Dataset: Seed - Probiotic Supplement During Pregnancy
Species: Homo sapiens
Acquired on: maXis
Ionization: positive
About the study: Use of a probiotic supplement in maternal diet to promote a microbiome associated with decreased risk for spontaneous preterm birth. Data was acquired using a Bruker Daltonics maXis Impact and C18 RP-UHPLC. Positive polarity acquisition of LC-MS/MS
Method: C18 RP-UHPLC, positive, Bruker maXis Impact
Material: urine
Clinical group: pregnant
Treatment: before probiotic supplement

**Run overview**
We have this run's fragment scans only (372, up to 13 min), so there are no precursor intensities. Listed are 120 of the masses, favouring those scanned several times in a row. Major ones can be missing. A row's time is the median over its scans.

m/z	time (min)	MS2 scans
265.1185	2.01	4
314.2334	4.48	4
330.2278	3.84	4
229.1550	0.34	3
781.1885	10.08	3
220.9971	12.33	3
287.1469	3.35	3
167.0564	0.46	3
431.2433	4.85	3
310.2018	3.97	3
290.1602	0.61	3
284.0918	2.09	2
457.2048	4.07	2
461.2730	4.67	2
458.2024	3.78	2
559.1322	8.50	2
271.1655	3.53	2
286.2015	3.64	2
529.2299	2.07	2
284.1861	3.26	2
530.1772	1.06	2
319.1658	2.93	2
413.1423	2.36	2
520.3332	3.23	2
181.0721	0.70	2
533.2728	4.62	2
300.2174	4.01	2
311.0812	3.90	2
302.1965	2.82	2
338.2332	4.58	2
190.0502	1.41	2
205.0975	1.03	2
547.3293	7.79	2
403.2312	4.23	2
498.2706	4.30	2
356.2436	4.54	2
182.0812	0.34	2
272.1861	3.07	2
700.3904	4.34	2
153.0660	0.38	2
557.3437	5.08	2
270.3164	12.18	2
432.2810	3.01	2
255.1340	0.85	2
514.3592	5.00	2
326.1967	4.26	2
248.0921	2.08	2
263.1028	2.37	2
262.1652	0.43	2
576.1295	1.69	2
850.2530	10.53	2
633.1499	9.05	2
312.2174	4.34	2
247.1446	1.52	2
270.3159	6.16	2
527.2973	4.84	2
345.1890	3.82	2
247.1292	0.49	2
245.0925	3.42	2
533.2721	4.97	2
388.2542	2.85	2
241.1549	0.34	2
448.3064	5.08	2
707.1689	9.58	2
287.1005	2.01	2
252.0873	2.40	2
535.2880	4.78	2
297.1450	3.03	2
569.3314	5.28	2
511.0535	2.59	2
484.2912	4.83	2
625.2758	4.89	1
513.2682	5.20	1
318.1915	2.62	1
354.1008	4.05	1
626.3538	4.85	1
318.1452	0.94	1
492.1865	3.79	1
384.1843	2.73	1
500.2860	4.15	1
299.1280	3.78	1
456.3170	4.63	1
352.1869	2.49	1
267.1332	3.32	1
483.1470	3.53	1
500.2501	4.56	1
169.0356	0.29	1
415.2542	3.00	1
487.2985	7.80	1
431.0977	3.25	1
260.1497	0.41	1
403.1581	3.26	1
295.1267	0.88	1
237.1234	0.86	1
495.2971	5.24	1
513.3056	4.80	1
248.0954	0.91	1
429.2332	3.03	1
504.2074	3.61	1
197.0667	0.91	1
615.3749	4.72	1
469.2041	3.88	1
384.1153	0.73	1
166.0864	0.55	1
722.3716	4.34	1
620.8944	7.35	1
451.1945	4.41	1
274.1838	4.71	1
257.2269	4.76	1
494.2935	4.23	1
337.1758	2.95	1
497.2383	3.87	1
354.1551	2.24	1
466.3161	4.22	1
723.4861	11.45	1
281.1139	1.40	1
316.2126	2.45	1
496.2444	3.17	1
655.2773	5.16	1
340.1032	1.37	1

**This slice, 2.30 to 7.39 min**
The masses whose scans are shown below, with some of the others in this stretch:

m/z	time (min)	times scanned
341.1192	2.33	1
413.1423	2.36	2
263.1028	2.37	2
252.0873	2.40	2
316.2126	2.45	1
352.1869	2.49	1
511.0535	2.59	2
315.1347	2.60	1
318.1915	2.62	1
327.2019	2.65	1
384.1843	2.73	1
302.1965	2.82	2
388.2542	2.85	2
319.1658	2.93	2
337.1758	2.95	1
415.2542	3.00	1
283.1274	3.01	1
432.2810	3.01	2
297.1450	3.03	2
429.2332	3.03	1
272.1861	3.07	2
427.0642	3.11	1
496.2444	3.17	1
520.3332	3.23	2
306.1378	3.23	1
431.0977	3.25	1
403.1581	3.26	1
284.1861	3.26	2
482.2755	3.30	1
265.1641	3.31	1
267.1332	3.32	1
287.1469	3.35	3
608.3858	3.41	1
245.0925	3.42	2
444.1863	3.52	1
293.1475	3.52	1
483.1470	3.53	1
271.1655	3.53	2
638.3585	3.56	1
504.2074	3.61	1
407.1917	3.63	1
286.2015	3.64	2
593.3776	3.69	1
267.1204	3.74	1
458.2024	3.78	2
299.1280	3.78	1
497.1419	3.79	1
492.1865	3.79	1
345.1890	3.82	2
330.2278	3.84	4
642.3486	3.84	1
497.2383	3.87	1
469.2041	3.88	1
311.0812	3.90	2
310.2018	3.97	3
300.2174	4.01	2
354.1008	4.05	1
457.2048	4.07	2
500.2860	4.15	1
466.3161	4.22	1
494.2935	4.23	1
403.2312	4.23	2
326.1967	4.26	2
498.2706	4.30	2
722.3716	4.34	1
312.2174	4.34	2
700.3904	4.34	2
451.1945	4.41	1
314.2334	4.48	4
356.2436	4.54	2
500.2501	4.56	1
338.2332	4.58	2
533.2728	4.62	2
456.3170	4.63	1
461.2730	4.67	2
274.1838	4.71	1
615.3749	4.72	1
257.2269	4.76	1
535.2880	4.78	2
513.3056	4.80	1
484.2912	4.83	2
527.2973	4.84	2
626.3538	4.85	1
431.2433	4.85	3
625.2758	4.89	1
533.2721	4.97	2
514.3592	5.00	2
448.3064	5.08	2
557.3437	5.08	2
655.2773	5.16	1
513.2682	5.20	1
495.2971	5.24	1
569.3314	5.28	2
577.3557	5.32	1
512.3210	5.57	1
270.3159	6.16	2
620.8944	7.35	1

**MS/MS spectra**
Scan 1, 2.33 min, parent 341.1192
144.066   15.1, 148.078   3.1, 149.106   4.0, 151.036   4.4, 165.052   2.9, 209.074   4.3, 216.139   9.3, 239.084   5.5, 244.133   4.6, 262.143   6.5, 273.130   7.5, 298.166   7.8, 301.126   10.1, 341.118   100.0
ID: Fragments with one fitting formula: 144.066 C6H10NO3+. No formula scored well. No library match.

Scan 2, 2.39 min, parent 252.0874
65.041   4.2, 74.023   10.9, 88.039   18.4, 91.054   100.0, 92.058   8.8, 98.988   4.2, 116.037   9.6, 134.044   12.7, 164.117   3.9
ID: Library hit: Phenylacetylaspartic acid; C12H13NO5; [M+H]+; O=C(O)CC(NC(=O)Cc1ccccc1)C(=O)O.
Assigned peaks:
  m/z 134.044 C4H8NO4+ from *NC(CC(=O)O)C(=O)O
  m/z 91.054 C7H7+ benzyl/tropylium
  m/z 88.039 C3H6NO2+ loss of C9H8O3
  m/z 74.023 C2H4NO2+ loss of C10H10O3

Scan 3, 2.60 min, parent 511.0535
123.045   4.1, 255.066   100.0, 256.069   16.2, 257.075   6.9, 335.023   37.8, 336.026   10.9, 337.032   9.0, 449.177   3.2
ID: C21H19O13S+; most likely C21H18O13S as [M+H]+. No structure assigned.
Assigned peaks:
  m/z 335.023 C15H11O7S+ loss of C6H8O6
  m/z 255.066 C15H11O4+
  m/z 123.045 C7H7O2+
Candidates for C21H18O13S [M+H]+, with the chance of each:
  Daidzein 7-glucuronide-4'-sulfate, O=C(O)C1OC(Oc2ccc3c(=O)c(-c4ccc(OS(=O)(=O)O)cc4)coc3c2)C(O)C(O)C1O, p=0.23
  Daidzein 4'-glucuronide-7-sulfate, O=C(O)C1OC(Oc2ccc(-c3coc4cc(OS(=O)(=O)O)ccc4c3=O)cc2)C(O)C(O)C1O, p=0.06
  none of these, p=0.71

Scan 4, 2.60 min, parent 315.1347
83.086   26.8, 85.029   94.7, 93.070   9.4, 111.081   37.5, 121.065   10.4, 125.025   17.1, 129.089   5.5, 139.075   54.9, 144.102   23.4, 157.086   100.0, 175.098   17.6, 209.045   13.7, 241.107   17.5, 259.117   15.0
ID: Fragments with one fitting formula: 157.086 C8H13O3+, 144.102 C7H14NO2+, 121.065 C8H9O+, 111.081 C7H11O+, 93.070 C7H9+, 85.029 C4H5O2+, 83.086 C6H11+. No formula scored well. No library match.

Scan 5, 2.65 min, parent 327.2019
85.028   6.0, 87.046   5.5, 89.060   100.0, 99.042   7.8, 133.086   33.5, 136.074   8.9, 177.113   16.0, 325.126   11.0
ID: Best structure, with high confidence: heptaethylene glycol, OCCOCCOCCOCCOCCOCCOCCO (C14H30O8, [M+H]+). Class: Organooxygen compounds.
Assigned peaks:
  m/z 177.113 C8H17O4+ from *CCOCCOCCOCCO
  m/z 133.086 C6H13O3+ from *CCOCCOCCO
  m/z 89.060 C4H9O2+ from *CCOCCO
  m/z 85.028 C4H5O2+
Candidates for C14H30O8 [M+H]+, with the chance of each:
  heptaethylene glycol, OCCOCCOCCOCCOCCOCCOCCO, p=0.95
  none of these, p=0.05

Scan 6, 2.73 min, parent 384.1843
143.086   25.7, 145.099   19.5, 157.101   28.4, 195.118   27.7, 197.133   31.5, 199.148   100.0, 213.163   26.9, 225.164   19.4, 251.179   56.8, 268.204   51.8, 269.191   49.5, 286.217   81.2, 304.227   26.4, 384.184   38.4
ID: C19H30NO5S+; most likely C19H29NO5S as [M+H]+. No structure assigned. Class: Steroids and steroid derivatives.
Assigned peaks:
  m/z 384.184 C19H30NO5S+ precursor
  m/z 304.227 C19H30NO2+ loss of SO3
  m/z 286.217 C19H28NO+ loss of H2O4S
  m/z 225.164 C17H21+
  m/z 213.163 C16H21+ loss of C3H9NO5S
  m/z 199.148 C15H19+ loss of C4H11NO5S
  m/z 197.133 C15H17+
  m/z 195.118 C15H15+
  m/z 157.101 C12H13+
  m/z 143.086 C11H11+

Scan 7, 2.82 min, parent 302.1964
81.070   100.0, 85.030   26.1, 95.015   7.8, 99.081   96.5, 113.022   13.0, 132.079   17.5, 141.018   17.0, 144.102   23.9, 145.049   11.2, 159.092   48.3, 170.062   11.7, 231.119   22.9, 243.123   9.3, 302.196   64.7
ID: Best ion formula, uncertain: C15H28NO5+. A better scan would help confirm this.
Assigned peaks:
  m/z 302.196 C15H28NO5+ precursor
  m/z 243.123 C12H19O5+ loss of C3H9N
  m/z 145.049 C6H9O4+ loss of C9H19NO
  m/z 144.102 C7H14NO2+ loss of C8H14O3
  m/z 141.018 C6H5O4+
  m/z 113.022 C5H5O3+ loss of C10H23NO2
  m/z 99.081 C6H11O+
  m/z 81.070 C6H9+

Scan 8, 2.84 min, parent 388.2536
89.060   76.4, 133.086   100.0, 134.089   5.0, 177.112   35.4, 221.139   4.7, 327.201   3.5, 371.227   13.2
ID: Likely Octaethylene glycol, OCCOCCOCCOCCOCCOCCOCCOCCO (C16H34O9, [M+NH4]+).
Assigned peaks:
  m/z 371.227 C16H35O9+ loss of NH3
  m/z 177.112 C8H17O4+ from *CCOCCOCCOCCO
  m/z 133.086 C6H13O3+ from *CCOCCOCCO
  m/z 89.060 C4H9O2+ from *CCOCCO
Candidates for C16H34O9 [M+NH4]+, with the chance of each:
  Octaethylene glycol, OCCOCCOCCOCCOCCOCCOCCOCCO, p=0.89
  none of these, p=0.11

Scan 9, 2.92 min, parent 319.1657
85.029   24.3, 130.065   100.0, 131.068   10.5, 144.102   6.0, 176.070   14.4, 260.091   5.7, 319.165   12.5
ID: Tentatively C[N+](C)(C)CC(CC(=O)[O-])OC(=O)Cc1c[nH]c2ccccc12 (C17H22N2O4, [M+H]+).
Assigned peaks:
  m/z 319.165 C17H23N2O4+ precursor
  m/z 260.091 C14H14NO4+ loss of C3H9N
  m/z 176.070 C10H10NO2+ loss of C7H13NO2
  m/z 144.102 C7H14NO2+ loss of C10H9NO2
  m/z 130.065 C9H8N+ loss of C8H15NO4
  m/z 85.029 C4H5O2+
Candidates for C17H22N2O4 [M+H]+, with the chance of each:
  C[N+](C)(C)CC(CC(=O)[O-])OC(=O)Cc1c[nH]c2ccccc12, p=0.64
  none of these, p=0.36

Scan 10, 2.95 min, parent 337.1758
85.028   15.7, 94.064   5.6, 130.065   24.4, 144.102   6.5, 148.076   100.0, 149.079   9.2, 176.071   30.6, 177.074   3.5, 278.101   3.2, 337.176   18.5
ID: Best ion formula, uncertain: C17H25N2O5+.
Assigned peaks:
  m/z 337.176 C17H25N2O5+ precursor
  m/z 176.071 C10H10NO2+ loss of C7H15NO3
  m/z 148.076 C9H10NO+ loss of C8H15NO4
  m/z 144.102 C7H14NO2+ loss of C10H11NO3
  m/z 130.065 C9H8N+
  m/z 94.064 C6H8N+
  m/z 85.028 C4H5O2+
Candidates for C17H24N2O5 [M+H]+, with the chance of each:
  C[N+](C)(C)CC(CC(=O)[O-])OC(=O)CCC(=O)Nc1ccccc1 (in silico), p=0.14
  none of these, p=0.86

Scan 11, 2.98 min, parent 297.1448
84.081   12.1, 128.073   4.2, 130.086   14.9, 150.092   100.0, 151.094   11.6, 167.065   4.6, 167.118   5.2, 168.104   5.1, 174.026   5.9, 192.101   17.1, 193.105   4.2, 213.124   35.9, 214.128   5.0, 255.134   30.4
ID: C14H21N2O5+; most likely C14H20N2O5 as [M+H]+. No structure assigned. Class: Carboxylic acids and derivatives.
Assigned peaks:
  m/z 255.134 C12H19N2O4+ loss of C2H2O
  m/z 213.124 C10H17N2O3+ loss of C4H4O2
  m/z 167.118 C9H15N2O+ loss of C5H6O4
  m/z 150.092 C9H12NO+ loss of C5H9NO4
  m/z 130.086 C6H12NO2+ loss of C8H9NO3
  m/z 84.081 C5H10N+

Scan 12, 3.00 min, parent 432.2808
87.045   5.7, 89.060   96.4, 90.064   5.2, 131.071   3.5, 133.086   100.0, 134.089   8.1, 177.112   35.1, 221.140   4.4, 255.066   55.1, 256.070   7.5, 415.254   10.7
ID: Likely Nonaethylene glycol, OCCOCCOCCOCCOCCOCCOCCOCCOCCO (C18H38O10, [M+NH4]+). Class: Organooxygen compounds.
Assigned peaks:
  m/z 415.254 C18H39O10+ loss of NH3
  m/z 177.112 C8H17O4+ from *CCOCCOCCOCCO
  m/z 133.086 C6H13O3+ from *CCOCCOCCO
  m/z 89.060 C4H9O2+ from *CCOCCO
  m/z 87.045 C4H7O2+
Candidates for C18H38O10 [M+NH4]+, with the chance of each:
  Nonaethylene glycol, OCCOCCOCCOCCOCCOCCOCCOCCOCCO, p=0.85
  none of these, p=0.15

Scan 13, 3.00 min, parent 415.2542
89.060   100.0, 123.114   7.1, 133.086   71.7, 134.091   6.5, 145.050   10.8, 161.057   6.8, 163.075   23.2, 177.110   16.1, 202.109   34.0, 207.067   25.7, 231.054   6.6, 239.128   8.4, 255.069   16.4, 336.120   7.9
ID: Comes out with scan 12, and the two masses fit one molecule, C18H38O10, as [M+NH4]+ there and [M+H]+ here. Likely Nonaethylene glycol, OCCOCCOCCOCCOCCOCCOCCOCCOCCO (C18H38O10, [M+H]+). Class: Organooxygen compounds.
Assigned peaks:
  m/z 163.075 C10H11O2+
  m/z 145.050 C6H9O4+
  m/z 133.086 C6H13O3+ from *CCOCCOCCO
  m/z 89.060 C4H9O2+ from *CCOCCO
Candidates for C18H38O10 [M+H]+, with the chance of each:
  Nonaethylene glycol, OCCOCCOCCOCCOCCOCCOCCOCCOCCO, p=0.76
  none of these, p=0.24

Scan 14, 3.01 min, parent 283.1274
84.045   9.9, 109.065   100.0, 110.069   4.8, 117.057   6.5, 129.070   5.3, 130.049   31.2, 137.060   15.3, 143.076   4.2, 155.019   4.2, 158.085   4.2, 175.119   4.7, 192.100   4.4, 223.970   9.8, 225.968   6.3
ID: Fragments with one fitting formula: 129.070 C10H9+, 109.065 C7H9O+, 84.045 C4H6NO+. No formula scored well. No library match.

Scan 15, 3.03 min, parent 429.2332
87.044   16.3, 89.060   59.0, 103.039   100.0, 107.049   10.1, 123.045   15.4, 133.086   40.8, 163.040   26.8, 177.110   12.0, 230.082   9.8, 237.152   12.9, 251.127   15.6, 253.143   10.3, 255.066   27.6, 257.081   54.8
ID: Best ion formula, uncertain: C18H37O11+.
Assigned peaks:
  m/z 163.040 C9H7O3+
  m/z 133.086 C6H13O3+
  m/z 123.045 C7H7O2+
  m/z 107.049 C7H7O+
  m/z 103.039 C4H7O3+
  m/z 89.060 C4H9O2+
  m/z 87.044 C4H7O2+

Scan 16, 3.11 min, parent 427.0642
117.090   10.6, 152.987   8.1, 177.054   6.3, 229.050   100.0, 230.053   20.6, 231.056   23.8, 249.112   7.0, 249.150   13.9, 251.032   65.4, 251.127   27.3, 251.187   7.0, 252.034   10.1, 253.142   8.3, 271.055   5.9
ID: C19H16NaO10+; most likely C19H16O10 as [M+Na]+. No structure assigned. A better scan would help confirm this.
Assigned peaks:
  m/z 251.032 C13H8NaO4+ loss of C6H8O6
  m/z 229.050 C13H9O4+ loss of C6H7NaO6
  m/z 177.054 C10H9O3+
Candidates for C19H16O10 [M+Na]+, with the chance of each:
  urolithin A 8-O-glucuronide, O=C(O)C1OC(Oc2ccc3c(c2)c(=O)oc2cc(O)ccc23)C(O)C(O)C1O, p=0.06
  O=C(O)C1OC(Oc2ccc3c(c2)oc(=O)c2cc(O)ccc23)C(O)C(O)C1O, p=0.05
  O=C(O)C1OC(Oc2ccc3c(c2)oc(=O)c2ccc(O)cc23)C(O)C(O)C1O, p=0.03
  O=C(O)C1OC(Oc2ccc3c(=O)oc4cc(O)ccc4c3c2)C(O)C(O)C1O, p=0.03
  none of these, p=0.83

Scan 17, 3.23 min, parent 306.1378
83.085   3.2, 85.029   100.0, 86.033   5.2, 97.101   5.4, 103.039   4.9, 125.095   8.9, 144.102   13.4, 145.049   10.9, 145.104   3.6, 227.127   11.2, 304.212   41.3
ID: Best ion formula, uncertain: C13H24NO5S+. This spectrum alone may not be enough to confirm it.
Assigned peaks:
  m/z 227.127 C12H19O4+ loss of CH5NOS
  m/z 145.049 C6H9O4+ loss of C7H15NOS
  m/z 144.102 C7H14NO2+ loss of C6H10O3S
  m/z 125.095 C8H13O+ loss of C5H11NO4S
  m/z 103.039 C4H7O3+
  m/z 97.101 C7H13+
  m/z 85.029 C4H5O2+

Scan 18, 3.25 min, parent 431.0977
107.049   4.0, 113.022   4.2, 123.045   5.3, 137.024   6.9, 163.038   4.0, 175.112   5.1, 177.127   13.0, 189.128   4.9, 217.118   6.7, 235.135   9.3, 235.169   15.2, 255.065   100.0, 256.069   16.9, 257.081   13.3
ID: C21H19O10+; most likely C21H18O10 as [M+H]+. No structure assigned.
Assigned peaks:
  m/z 257.081 C15H13O4+ loss of C6H6O6
  m/z 255.065 C15H11O4+ loss of C6H8O6
  m/z 137.024 C7H5O3+
  m/z 123.045 C7H7O2+
Candidates for C21H18O10 [M+H]+, with the chance of each:
  Daidzein 4'-O-glucuronide, O=C(O)C1OC(Oc2ccc(-c3coc4cc(O)ccc4c3=O)cc2)C(O)C(O)C1O, p=0.11
  none of these, p=0.89

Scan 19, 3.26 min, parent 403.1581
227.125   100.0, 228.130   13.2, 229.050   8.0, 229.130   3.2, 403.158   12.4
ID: Best ion formula, uncertain: C16H28NaO10+. A better scan would help confirm this.
Assigned peaks:
  m/z 403.158 C16H28NaO10+ precursor
  m/z 227.125 C10H20NaO4+ loss of C6H8O6

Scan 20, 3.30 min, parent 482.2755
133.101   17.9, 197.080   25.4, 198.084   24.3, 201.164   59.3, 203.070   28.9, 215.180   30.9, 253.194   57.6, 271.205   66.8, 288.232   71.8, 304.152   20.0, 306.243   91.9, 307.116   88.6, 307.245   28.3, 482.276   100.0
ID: C25H40NO8+; most likely C25H39NO8 as [M+H]+. No structure assigned. Class: Steroids and steroid derivatives.
Assigned peaks:
  m/z 482.276 C25H40NO8+ precursor
  m/z 306.243 C19H32NO2+ loss of C6H8O6
  m/z 288.232 C19H30NO+ loss of C6H10O7
  m/z 271.205 C19H27O+
  m/z 215.180 C16H23+
  m/z 203.070 C12H11O3+
  m/z 201.164 C15H21+
  m/z 197.080 C10H13O4+
  m/z 133.101 C10H13+

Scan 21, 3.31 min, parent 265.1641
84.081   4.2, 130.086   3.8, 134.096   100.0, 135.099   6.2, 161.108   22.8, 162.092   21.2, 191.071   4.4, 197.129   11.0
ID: Ion formula C12H25O6+; adduct and structure open. This ion alone may not settle the call. Much of the strong signal is not assigned to this ion.

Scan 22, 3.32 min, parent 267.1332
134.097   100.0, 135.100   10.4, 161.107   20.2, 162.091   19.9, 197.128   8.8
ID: C13H19N2O4+; most likely C13H18N2O4 as [M+H]+. No structure assigned. A better scan would help confirm this.
Assigned peaks:
  m/z 197.128 C10H17N2O2+ loss of C3H2O2
  m/z 162.091 C10H12NO+ loss of C3H7NO3
  m/z 161.107 C10H13N2+ loss of C3H6O4
  m/z 134.097 C9H12N+ loss of C4H7NO4
Candidates for C13H18N2O4 [M+H]+, with the chance of each:
  CC(=O)NC(CCCCn1cccc1C=O)C(=O)O (in silico), p=0.14
  none of these, p=0.86

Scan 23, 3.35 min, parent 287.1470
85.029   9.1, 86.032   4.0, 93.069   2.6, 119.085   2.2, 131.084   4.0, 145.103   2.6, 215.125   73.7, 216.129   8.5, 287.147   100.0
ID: C12H24NaO6+; most likely C12H24O6 as [M+Na]+. No structure assigned. Class: Carboxylic acids and derivatives. A better scan would help confirm this.
Assigned peaks:
  m/z 287.147 C12H24NaO6+ precursor
  m/z 215.125 C9H20NaO4+ loss of C3H4O2
  m/z 85.029 C4H5O2+
Candidates for C12H24O6 [M+Na]+, with the chance of each:
  3-[2-[2-(2-propoxyethoxy)ethoxy]ethoxy]propanoic acid, CCCOCCOCCOCCOCCC(=O)O, p=0.24
  CC(O)COC(C)COC(C)COC(C)C(=O)O (in silico), p=0.05
  none of these, p=0.71

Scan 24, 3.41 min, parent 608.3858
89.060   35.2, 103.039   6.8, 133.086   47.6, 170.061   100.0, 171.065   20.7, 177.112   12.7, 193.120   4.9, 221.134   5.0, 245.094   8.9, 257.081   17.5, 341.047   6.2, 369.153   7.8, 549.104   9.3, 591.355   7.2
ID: Ion formula C26H58NO14+; adduct and structure open. Class: Organooxygen compounds.
Assigned peaks:
  m/z 257.081 C15H13O4+
  m/z 177.112 C8H17O4+
  m/z 170.061 C11H8NO+
  m/z 133.086 C6H13O3+
  m/z 103.039 C4H7O3+
  m/z 89.060 C4H9O2+

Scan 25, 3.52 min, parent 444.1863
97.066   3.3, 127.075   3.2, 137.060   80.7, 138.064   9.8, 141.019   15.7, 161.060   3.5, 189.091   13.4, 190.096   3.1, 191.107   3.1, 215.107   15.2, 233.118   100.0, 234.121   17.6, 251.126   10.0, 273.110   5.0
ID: C20H30NO10+; most likely C20H26O10 as [M+NH4]+. No structure assigned.
Assigned peaks:
  m/z 233.118 C14H17O3+
  m/z 215.107 C14H15O2+
  m/z 189.091 C12H13O2+
  m/z 141.019 C6H5O4+
  m/z 137.060 C8H9O2+
Candidates for C20H26O10 [M+NH4]+, with the chance of each:
  delta-CEHC glucuronide, Cc1cc(OC2OC(C(=O)O)C(O)C(O)C2O)cc2c1OC(C)(CCC(=O)O)CC2, p=0.13
  none of these, p=0.87

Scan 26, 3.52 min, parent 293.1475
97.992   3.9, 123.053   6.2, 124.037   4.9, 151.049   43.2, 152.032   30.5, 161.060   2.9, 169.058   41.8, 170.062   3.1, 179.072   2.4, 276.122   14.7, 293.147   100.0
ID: Tentatively the lipid FA 8:1 amide of glutamine (C13H22N2O4, [M+Na]+).
Assigned peaks:
  m/z 293.147 C13H22N2NaO4+ precursor
  m/z 276.122 C13H19NNaO4+ loss of NH3
  m/z 169.058 C5H10N2NaO3+ loss of C8H12O
  m/z 161.060 C10H9O2+
  m/z 152.032 C5H7NNaO3+ loss of C8H15NO
  m/z 151.049 C5H8N2NaO2+ loss of C8H14O2
  m/z 124.037 C4H7NNaO2+ loss of C9H15NO2
  m/z 123.053 C4H8N2NaO+ loss of C9H14O3

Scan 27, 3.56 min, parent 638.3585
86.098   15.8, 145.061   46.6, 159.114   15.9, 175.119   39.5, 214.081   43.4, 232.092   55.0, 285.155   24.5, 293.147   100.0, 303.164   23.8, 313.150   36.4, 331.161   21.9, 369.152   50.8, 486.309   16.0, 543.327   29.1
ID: Fragments with one fitting formula: 145.061 C5H9N2O3+. No formula scored well. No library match.

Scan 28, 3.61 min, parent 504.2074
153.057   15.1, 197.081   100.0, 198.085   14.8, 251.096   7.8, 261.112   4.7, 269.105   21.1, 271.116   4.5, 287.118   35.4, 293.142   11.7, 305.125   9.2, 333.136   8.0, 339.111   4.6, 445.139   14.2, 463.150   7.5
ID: Best ion formula, uncertain: C22H34NO12+.
Assigned peaks:
  m/z 293.142 C19H19NO2+•
  m/z 269.105 C16H15NO3+•
  m/z 261.112 C15H17O4+
  m/z 197.081 C10H13O4+
  m/z 153.057 C11H7N+•

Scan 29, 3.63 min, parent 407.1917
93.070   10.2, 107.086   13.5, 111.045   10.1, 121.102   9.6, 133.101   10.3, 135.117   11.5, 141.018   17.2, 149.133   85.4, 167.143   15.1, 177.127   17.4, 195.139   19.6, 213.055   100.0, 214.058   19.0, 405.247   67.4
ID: C18H31O10+; most likely C18H30O10 as [M+H]+. No structure assigned. A better scan would help confirm this.
Assigned peaks:
  m/z 213.055 C13H9O3+
  m/z 195.139 C12H19O2+
  m/z 177.127 C12H17O+
  m/z 167.143 C11H19O+
  m/z 149.133 C11H17+
  m/z 141.018 C6H5O4+
  m/z 135.117 C10H15+
  m/z 133.101 C10H13+
  m/z 121.102 C9H13+
  m/z 111.045 C6H7O2+
  m/z 107.086 C8H11+
  m/z 93.070 C7H9+

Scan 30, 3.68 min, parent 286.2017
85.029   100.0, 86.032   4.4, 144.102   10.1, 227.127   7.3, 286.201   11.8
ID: CAR 8:1, C15H27NO4, [M+H]+; acylcarnitine by its class-specific fragments.
Assigned peaks:
  m/z 286.201 C15H28NO4+ precursor
  m/z 227.127 C12H19O4+ loss of C3H9N
  m/z 144.102 C7H14NO2+ loss of C8H14O2
  m/z 85.029 C4H5O2+

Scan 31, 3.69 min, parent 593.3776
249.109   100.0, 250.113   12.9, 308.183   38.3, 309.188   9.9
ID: Elutes with scan 30, and the two masses fit one molecule, C15H27NO4, as [M+H]+ there and [2M+Na]+ here. The ion is then C30H54N2NaO8+.
Assigned peaks:
  m/z 308.183 C15H27NNaO4+
  m/z 249.109 C12H18NaO4+

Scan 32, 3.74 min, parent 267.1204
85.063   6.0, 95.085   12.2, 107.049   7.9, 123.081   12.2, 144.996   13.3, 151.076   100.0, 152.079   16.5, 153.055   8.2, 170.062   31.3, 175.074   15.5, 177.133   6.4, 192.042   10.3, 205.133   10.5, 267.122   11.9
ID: Best ion formula, uncertain: C14H19O5+.
Assigned peaks:
  m/z 267.122 C14H19O5+ precursor
  m/z 192.042 C10H8O4+•
  m/z 153.055 C8H9O3+ loss of C6H10O2
  m/z 151.076 C9H11O2+ loss of C5H8O3
  m/z 123.081 C8H11O+ loss of C6H8O4
  m/z 107.049 C7H7O+ loss of C7H12O4
  m/z 95.085 C7H11+ loss of C7H8O5

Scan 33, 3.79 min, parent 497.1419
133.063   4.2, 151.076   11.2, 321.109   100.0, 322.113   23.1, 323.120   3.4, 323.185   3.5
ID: Best ion formula, uncertain: C24H26NaO10+. A better scan would help confirm this.
Assigned peaks:
  m/z 321.109 C18H18NaO4+ loss of C6H8O6
  m/z 151.076 C9H11O2+
  m/z 133.063 C7H10NaO+

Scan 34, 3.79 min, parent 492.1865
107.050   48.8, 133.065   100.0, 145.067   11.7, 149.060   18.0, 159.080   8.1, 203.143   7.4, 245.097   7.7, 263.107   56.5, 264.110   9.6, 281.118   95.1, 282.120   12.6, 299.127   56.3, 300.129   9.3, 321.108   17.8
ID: Tentatively Enterolactone 3''-glucuronide, O=C1OCC(Cc2cccc(OC3OC(C(=O)O)C(O)C(O)C3O)c2)C1Cc1cccc(O)c1 or a related isomer (C24H26O10, [M+NH4]+). Class: Lignan glycosides.
Assigned peaks:
  m/z 299.127 C18H19O4+ loss of C6H11NO6
  m/z 281.118 C18H17O3+
  m/z 263.107 C18H15O2+
  m/z 245.097 C18H13O+
  m/z 203.143 C14H19O+
  m/z 159.080 C11H11O+
  m/z 149.060 C9H9O2+
  m/z 133.065 C9H9O+
  m/z 107.050 C7H7O+
Candidates for C24H26O10 [M+NH4]+, with the chance of each:
  Enterolactone 3''-glucuronide, O=C1OCC(Cc2cccc(OC3OC(C(=O)O)C(O)C(O)C3O)c2)C1Cc1cccc(O)c1, p=0.26
  Enterolactone 3'-glucuronide, O=C1OCC(Cc2cccc(O)c2)C1Cc1cccc(OC2OC(C(=O)O)C(O)C(O)C2O)c1, p=0.24
  none of these, p=0.50

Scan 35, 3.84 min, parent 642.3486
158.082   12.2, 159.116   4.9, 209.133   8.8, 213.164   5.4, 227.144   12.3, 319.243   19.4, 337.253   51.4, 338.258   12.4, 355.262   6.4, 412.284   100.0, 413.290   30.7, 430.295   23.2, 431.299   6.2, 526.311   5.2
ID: Tentatively CC(CCC(=O)NCC(=O)O)C1CCC2C3C(O)CC4CC(OC5OC(C(=O)O)C(O)C(O)C5O)CCC4(C)C3CC(O)C12C or a related isomer (C32H51NO12, [M+H]+).
Assigned peaks:
  m/z 430.295 C26H40NO4+
  m/z 412.284 C26H38NO3+
  m/z 337.253 C24H33O+
  m/z 319.243 C24H31+
  m/z 227.144 C16H19O+
  m/z 213.164 C16H21+
  m/z 209.133 C16H17+
  m/z 159.116 C12H15+
Candidates for C32H51NO12 [M+H]+, with the chance of each:
  CC(CCC(=O)NCC(=O)O)C1CCC2C3C(O)CC4CC(OC5OC(C(=O)O)C(O)C(O)C5O)CCC4(C)C3CC(O)C12C, p=0.41
  CC(CCC(=O)NCC(=O)O)C1CCC2C3C(O)CC4CC(O)CCC4(C)C3CC(OC3OC(C(=O)O)C(O)C(O)C3O)C12C (in silico), p=0.04
  CC(CCC(=O)NCC(=O)O)C1CCC2C3CCC4CC(OC5OC(C(=O)O)C(O)C(O)C5O)CC(O)C4(C)C3CC(O)C12C, p=0.04
  none of these, p=0.51

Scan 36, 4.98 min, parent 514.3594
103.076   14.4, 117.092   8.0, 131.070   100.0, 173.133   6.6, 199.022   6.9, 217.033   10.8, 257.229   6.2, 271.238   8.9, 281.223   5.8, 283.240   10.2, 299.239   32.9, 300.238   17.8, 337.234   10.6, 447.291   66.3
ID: Fragments with one fitting formula: 173.133 C13H17+, 131.070 C6H11O3+. No formula scored well. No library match.

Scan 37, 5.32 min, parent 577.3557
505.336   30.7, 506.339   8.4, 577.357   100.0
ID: Tentatively CCCCCCCCOCCOCCOCCOCCOCCOCCOCCOCCOCCC(=O)O (C27H54O11, [M+Na]+). Class: Carboxylic acids and derivatives.
Candidates for C27H54O11 [M+Na]+, with the chance of each:
  CCCCCCCCOCCOCCOCCOCCOCCOCCOCCOCCOCCC(=O)O, p=0.51
  none of these, p=0.49

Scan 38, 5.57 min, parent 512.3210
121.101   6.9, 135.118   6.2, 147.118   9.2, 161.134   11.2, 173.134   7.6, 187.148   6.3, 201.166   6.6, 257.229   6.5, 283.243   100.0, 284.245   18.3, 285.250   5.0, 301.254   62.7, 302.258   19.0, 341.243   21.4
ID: C27H46NO8+; most likely C27H42O8 as [M+NH4]+. No structure assigned. Class: Steroids and steroid derivatives. A better scan would help confirm this.
Assigned peaks:
  m/z 301.254 C21H33O+
  m/z 283.243 C21H31+
  m/z 187.148 C14H19+
  m/z 147.118 C11H15+
  m/z 121.101 C9H13+
Candidates for C27H42O8 [M+NH4]+, with the chance of each:
  CC(=O)C1CCC2C3CCC4CC(OC5OC(C(=O)O)C(O)C(O)C5O)CCC4(C)C3CCC12C (in silico), p=0.14
  none of these, p=0.86

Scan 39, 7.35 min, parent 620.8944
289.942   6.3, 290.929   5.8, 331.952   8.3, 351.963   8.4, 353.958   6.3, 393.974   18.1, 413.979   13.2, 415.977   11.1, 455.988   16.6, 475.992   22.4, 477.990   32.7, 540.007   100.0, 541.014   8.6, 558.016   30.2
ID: Likely inorganic or metal-containing ion.

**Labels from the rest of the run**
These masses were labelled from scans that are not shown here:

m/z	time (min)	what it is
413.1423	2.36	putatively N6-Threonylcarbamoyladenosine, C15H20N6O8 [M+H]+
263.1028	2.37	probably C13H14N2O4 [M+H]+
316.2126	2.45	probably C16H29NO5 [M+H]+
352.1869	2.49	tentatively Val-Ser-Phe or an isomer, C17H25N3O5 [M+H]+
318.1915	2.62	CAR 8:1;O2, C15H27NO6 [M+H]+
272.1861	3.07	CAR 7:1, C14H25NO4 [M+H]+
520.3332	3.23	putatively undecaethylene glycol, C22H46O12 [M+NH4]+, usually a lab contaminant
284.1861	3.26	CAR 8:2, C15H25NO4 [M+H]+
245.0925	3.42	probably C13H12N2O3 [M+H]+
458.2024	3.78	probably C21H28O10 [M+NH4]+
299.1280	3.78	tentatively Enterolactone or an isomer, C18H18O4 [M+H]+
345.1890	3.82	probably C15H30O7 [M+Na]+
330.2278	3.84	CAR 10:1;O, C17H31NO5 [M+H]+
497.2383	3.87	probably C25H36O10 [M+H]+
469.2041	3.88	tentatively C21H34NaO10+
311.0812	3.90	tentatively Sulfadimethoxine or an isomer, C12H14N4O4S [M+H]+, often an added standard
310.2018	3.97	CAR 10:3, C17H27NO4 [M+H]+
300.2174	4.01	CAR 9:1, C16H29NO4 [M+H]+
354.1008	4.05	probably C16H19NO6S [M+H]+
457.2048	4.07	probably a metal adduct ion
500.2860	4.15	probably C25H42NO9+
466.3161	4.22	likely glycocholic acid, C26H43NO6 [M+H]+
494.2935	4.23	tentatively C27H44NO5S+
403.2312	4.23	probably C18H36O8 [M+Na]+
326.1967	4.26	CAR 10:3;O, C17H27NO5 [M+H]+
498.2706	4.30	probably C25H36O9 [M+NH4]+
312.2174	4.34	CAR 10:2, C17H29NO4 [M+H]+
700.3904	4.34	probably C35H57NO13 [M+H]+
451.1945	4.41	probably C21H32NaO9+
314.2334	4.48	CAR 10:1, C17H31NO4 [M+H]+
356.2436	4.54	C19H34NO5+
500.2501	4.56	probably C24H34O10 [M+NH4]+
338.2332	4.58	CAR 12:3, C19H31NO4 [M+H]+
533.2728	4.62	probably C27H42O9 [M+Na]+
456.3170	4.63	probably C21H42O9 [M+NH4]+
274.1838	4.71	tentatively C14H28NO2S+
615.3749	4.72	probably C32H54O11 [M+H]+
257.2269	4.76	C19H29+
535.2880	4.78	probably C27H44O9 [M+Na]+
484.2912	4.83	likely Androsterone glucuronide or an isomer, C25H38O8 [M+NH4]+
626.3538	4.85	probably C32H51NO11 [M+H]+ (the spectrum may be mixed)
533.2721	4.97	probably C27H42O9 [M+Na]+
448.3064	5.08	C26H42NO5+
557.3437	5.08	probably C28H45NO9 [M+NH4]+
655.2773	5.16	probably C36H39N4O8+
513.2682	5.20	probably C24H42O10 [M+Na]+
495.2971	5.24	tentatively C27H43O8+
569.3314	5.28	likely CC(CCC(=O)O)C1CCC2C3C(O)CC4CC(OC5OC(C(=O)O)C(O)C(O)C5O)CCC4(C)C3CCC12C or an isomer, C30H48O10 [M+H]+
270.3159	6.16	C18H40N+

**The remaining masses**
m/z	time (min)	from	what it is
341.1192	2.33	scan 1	not assigned
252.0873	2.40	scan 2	putatively Phenylacetylaspartic acid, C12H13NO5 [M+H]+
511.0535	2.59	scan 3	probably C21H18O13S [M+H]+
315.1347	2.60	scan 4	not assigned
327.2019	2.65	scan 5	heptaethylene glycol, C14H30O8 [M+H]+, usually a lab contaminant
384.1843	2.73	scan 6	probably C19H29NO5S [M+H]+
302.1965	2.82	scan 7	tentatively C15H28NO5+
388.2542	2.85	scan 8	likely Octaethylene glycol, C16H34O9 [M+NH4]+, usually a lab contaminant
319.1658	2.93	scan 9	tentatively C[N+](C)(C)CC(CC(=O)[O-])OC(=O)Cc1c[nH]c2ccccc12, C17H22N2O4 [M+H]+
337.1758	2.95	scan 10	tentatively C17H25N2O5+
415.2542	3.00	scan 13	likely Nonaethylene glycol, C18H38O10 [M+H]+, usually a lab contaminant
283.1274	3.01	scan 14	not assigned
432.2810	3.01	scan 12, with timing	probably [M+NH4]+ of the molecule that gives 415.2542 (likely Nonaethylene glycol), usually a lab contaminant
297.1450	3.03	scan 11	probably C14H20N2O5 [M+H]+
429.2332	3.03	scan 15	tentatively C18H37O11+
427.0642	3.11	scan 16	probably C19H16O10 [M+Na]+
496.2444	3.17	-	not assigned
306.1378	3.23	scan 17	tentatively C13H24NO5S+
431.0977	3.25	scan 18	probably C21H18O10 [M+H]+
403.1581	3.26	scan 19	tentatively C16H28NaO10+
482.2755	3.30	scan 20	probably C25H39NO8 [M+H]+
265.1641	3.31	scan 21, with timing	probably [M+H]+ of the molecule that gives 287.1469 (C12H24O6)
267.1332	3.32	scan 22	probably C13H18N2O4 [M+H]+
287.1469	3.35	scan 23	probably C12H24O6 [M+Na]+
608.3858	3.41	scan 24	C26H58NO14+
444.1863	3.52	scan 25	probably C20H26O10 [M+NH4]+
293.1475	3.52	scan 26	tentatively FA 8:1 amide of glutamine, C13H22N2O4 [M+Na]+
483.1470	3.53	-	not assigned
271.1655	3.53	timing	probably [M+H]+ of the molecule that gives 293.1475 (tentatively FA 8:1 amide of glutamine)
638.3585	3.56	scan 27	not assigned
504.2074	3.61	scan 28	tentatively C22H34NO12+
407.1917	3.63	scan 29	probably C18H30O10 [M+H]+
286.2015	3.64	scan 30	CAR 8:1, C15H27NO4 [M+H]+
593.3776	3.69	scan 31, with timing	probably [2M+Na]+ of the molecule that gives 286.2015 (CAR 8:1)
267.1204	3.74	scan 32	tentatively C14H19O5+
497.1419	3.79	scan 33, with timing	probably [M+Na]+ of the molecule that gives 492.1865 (tentatively Enterolactone 3''-glucuronide or an isomer)
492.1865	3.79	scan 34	tentatively Enterolactone 3''-glucuronide or an isomer, C24H26O10 [M+NH4]+
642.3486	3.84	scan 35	tentatively CC(CCC(=O)NCC(=O)O)C1CCC2C3C(O)CC4CC(OC5OC(C(=O)O)C(O)C(O)C5O)CCC4(C)C3CC(O)C12C or an isomer, C32H51NO12 [M+H]+
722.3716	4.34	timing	probably [M+Na]+ of the molecule that gives 700.3904 (C35H57NO13)
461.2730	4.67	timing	probably [M+Na]+ of the molecule that gives 456.3170 (C21H42O9)
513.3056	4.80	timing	probably [M+H]+ of the molecule that gives 535.2880 (C27H44O9)
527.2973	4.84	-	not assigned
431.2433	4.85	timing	probably [M+H-2H2O]+ of the molecule that gives 484.2912 (likely Androsterone glucuronide or an isomer)
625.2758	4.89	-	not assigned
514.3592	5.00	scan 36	not assigned
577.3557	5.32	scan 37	tentatively CCCCCCCCOCCOCCOCCOCCOCCOCCOCCOCCOCCC(=O)O, C27H54O11 [M+Na]+, usually a lab contaminant
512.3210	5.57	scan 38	probably C27H42O8 [M+NH4]+
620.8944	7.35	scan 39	probably an inorganic or metal-containing ion

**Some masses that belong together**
- At 3.00 min, 2 masses probably come from one molecule, likely Nonaethylene glycol (C18H38O10), usually a lab contaminant: 415.2542 [M+H]+ and 432.2810 [M+NH4]+.
- At 3.35 min, 2 masses probably come from one molecule, C12H24O6: 287.1469 [M+Na]+ and 265.1641 [M+H]+.
- At 3.52 min, 2 masses probably come from one molecule, tentatively FA 8:1 amide of glutamine (C13H22N2O4): 293.1475 [M+Na]+ and 271.1655 [M+H]+.
- At 3.64 min, 2 masses probably come from one molecule, CAR 8:1 (C15H27NO4): 286.2015 [M+H]+ and 593.3776 [2M+Na]+.
- At 3.79 min, 2 masses probably come from one molecule, tentatively Enterolactone 3''-glucuronide or an isomer (C24H26O10): 492.1865 [M+NH4]+ and 497.1419 [M+Na]+.
- At 4.34 min, 2 masses probably come from one molecule, C35H57NO13: 700.3904 [M+H]+ and 722.3716 [M+Na]+.
- At 4.63 min, 2 masses probably come from one molecule, C21H42O9: 456.3170 [M+NH4]+ and 461.2730 [M+Na]+.
- At 4.78 min, 2 masses probably come from one molecule, C27H44O9: 535.2880 [M+Na]+ and 513.3056 [M+H]+.
- At 4.83 min, 2 masses probably come from one molecule, likely Androsterone glucuronide or an isomer (C25H38O8): 484.2912 [M+NH4]+ and 431.2433 [M+H-2H2O]+.